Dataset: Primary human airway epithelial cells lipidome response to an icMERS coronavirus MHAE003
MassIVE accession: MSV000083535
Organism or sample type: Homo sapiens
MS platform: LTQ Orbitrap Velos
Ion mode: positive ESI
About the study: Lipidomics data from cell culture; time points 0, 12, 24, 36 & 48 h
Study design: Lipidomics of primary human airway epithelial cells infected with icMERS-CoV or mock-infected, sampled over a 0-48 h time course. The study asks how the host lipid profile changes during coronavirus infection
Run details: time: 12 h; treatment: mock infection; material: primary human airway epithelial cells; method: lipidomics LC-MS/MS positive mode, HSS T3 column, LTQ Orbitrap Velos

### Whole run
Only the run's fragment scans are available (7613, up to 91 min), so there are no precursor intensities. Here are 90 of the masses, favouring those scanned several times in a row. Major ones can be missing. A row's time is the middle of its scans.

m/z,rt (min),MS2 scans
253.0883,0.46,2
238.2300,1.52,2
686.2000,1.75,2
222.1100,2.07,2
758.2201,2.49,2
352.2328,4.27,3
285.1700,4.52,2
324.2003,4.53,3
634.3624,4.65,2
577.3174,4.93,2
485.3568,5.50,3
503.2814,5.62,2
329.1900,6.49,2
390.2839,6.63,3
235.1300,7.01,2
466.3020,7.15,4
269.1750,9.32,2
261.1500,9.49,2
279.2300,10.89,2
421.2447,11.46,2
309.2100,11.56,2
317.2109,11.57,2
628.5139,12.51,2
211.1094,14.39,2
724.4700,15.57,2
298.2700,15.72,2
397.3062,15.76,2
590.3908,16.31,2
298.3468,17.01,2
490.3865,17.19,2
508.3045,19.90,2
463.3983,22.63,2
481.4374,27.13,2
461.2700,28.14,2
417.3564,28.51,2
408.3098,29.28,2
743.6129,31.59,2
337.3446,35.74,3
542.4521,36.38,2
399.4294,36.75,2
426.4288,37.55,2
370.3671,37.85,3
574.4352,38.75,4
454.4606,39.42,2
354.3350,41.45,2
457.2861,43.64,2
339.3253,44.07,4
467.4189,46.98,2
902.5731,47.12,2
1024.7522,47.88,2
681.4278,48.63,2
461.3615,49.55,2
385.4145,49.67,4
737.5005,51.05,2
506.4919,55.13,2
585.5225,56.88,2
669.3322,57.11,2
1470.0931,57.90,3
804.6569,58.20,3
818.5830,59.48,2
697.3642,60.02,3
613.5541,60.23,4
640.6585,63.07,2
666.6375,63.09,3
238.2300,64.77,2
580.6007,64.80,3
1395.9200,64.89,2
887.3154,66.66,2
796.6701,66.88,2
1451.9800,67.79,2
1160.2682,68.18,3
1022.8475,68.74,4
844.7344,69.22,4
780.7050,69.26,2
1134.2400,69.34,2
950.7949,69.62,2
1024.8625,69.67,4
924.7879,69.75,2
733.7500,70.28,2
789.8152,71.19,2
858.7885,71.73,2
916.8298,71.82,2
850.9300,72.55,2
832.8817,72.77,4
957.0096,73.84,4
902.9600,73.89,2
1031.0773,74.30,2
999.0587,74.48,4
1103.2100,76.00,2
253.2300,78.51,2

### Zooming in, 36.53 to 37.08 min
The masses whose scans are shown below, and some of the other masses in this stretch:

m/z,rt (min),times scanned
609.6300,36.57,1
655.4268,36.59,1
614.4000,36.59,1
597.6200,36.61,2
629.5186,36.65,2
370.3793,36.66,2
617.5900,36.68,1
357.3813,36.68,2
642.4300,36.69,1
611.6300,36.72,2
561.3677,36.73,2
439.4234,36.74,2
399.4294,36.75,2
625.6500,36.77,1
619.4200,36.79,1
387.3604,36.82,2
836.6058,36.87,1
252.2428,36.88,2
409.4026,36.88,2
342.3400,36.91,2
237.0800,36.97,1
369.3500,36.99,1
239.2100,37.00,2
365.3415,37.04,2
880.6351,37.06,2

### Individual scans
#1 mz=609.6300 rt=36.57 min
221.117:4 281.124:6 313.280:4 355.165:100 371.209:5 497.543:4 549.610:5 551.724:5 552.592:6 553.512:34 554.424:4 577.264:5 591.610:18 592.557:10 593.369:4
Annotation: Reads as siloxane background ion. This scan alone may not settle the call.

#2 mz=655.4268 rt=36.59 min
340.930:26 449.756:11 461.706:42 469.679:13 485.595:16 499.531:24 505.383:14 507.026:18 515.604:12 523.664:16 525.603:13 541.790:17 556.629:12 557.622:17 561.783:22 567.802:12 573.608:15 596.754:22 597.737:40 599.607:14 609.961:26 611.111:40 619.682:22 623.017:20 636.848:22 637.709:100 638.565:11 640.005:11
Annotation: Ion formula probably C38H59N2O7+. Another ion of the same compound would help confirm this.

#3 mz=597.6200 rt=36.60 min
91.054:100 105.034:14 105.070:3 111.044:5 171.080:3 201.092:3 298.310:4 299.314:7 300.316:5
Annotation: Fragments with one fitting formula: 91.054 C7H7+. Commonly read as 91.054 (benzyl or tropylium), though other structures fit. Tentative formulas, best first: C39H81O3+ 0.31.

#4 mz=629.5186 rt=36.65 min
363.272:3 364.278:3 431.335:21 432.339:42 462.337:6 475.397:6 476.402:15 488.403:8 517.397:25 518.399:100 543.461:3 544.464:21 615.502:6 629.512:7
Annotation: Reads as inorganic or metal-containing ion. This scan alone may not settle the call.

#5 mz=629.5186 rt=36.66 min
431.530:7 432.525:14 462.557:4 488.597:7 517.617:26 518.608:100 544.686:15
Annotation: Reads as inorganic or metal-containing ion. This scan alone may not settle the call.

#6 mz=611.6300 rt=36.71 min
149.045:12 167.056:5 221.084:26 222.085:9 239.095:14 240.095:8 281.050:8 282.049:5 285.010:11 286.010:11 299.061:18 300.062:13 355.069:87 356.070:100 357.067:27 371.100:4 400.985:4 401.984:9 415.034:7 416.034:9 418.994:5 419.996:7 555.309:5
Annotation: Reads as siloxane background ion.

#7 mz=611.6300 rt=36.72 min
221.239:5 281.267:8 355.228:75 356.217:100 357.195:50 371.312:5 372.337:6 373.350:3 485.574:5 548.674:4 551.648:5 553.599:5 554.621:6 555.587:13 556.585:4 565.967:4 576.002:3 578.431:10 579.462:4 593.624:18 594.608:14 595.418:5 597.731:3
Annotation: Reads as siloxane background ion. This scan alone may not settle the call.

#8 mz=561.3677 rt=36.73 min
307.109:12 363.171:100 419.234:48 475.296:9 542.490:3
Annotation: Tentative formulas, best first: C35H49N2O4+ 0.13.

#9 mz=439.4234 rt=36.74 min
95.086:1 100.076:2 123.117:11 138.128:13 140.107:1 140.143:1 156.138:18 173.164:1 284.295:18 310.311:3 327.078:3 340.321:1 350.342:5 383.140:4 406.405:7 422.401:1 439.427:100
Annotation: [M+H]+ of C27H54N2O2; a weak lead is CCCCCCCCCCCCCCCCCC(=O)NC1CC(C)(C)N(O)C(C)(C)C1 or something close to it. Class: Fatty Acyls.
Assigned peaks: 439.427 C27H55N2O2+ precursor | 350.342 C23H44NO+ (C4H11NO lost) | 340.321 C21H42NO2+ (C6H13N lost) | 310.311 C20H40NO+ | 284.295 C18H38NO+ | 156.138 C9H18NO+ | 140.143 C9H18N+ | 140.107 C8H14NO+ | 138.128 C9H16N+ | 123.117 C9H15+ | 100.076 C5H10NO+

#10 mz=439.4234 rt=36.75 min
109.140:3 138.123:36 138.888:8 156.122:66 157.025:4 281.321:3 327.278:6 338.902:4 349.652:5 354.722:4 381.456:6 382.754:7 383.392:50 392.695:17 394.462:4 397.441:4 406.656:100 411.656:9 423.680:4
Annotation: Composition C27H55N2O2+; not identified further. This scan alone may not settle the call. Much of the strong signal is not assigned to this ion.

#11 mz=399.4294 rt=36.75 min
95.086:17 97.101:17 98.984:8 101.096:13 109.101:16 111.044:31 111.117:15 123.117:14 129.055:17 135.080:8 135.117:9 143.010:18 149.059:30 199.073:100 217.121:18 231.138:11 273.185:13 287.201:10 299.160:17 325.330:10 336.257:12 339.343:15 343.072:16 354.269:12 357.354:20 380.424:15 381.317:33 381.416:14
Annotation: Fragments with one fitting formula: 135.117 C10H15+, 123.117 C9H15+, 111.117 C8H15+, 109.101 C8H13+, 97.101 C7H13+, 95.086 C7H11+.

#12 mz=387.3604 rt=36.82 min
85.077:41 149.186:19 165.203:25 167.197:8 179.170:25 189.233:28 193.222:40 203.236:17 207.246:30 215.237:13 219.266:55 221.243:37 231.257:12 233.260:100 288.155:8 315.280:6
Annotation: Composition C27H47O+; not identified further. This scan alone may not settle the call. Much of the strong signal is not assigned to this ion.

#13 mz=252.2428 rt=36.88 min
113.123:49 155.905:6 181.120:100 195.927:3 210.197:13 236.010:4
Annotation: Composition C15H30N3+; not identified further. This scan alone may not settle the call. Much of the strong signal is not assigned to this ion.

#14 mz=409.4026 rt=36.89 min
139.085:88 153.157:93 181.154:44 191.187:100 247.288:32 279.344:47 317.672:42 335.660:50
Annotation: Composition C27H53O2+; not identified further. This scan alone may not settle the call. Much of the strong signal is not assigned to this ion.

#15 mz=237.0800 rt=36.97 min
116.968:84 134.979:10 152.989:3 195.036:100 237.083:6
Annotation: Reads as inorganic or metal-containing ion.

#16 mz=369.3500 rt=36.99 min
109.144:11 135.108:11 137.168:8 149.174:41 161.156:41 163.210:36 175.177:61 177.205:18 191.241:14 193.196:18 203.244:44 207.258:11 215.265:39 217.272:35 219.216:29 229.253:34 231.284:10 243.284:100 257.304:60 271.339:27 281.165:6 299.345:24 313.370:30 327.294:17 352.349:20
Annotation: Ion formula probably C27H45+. This scan alone may not settle the call. Much of the strong signal is not assigned to this ion.

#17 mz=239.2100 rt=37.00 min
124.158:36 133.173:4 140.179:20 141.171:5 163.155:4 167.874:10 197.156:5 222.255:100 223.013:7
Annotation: Composition C14H27N2O+; not identified further. This scan alone may not settle the call. Much of the strong signal is not assigned to this ion.

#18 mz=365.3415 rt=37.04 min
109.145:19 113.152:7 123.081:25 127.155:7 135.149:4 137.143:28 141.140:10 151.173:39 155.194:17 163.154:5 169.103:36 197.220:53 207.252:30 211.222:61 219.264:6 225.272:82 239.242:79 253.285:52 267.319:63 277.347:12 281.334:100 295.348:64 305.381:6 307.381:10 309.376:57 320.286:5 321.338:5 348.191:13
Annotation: Composition C24H45O2+; not identified further. This scan alone may not settle the call. Much of the strong signal is not assigned to this ion.

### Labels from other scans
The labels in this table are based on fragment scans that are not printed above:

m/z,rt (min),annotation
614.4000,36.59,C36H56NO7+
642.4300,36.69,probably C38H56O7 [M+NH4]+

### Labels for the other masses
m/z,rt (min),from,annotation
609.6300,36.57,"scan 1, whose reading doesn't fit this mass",unlabelled
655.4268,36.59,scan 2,tentatively C38H59N2O7+
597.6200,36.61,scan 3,unlabelled
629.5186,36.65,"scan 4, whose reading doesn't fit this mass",unlabelled
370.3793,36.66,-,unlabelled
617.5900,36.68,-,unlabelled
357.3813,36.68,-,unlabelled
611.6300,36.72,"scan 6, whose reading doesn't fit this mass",unlabelled
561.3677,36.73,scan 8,unlabelled
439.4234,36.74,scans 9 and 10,"tentatively CCCCCCCCCCCCCCCCCC(=O)NC1CC(C)(C)N(O)C(C)(C)C1 or an isomer, C27H54N2O2 [M+H]+, usually a lab contaminant"
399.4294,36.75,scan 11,unlabelled
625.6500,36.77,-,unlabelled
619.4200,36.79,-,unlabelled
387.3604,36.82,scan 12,probably C27H47O+ (the spectrum may be mixed)
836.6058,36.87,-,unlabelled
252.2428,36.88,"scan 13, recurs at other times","probably C15H30N3+ (the spectrum may be mixed) (perhaps background, or a peak's tail)"
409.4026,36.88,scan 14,probably C27H53O2+ (the spectrum may be mixed)
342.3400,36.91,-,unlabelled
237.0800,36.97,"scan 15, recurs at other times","probably an inorganic or metal-containing ion (perhaps background, or a peak's tail)"
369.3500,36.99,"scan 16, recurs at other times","tentatively C27H45+ (the spectrum may be mixed) (perhaps background, or a peak's tail)"
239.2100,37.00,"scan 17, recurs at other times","probably C14H27N2O+ (the spectrum may be mixed) (perhaps background, or a peak's tail)"
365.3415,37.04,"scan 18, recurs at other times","probably C24H45O2+ (the spectrum may be mixed) (perhaps background, or a peak's tail)"
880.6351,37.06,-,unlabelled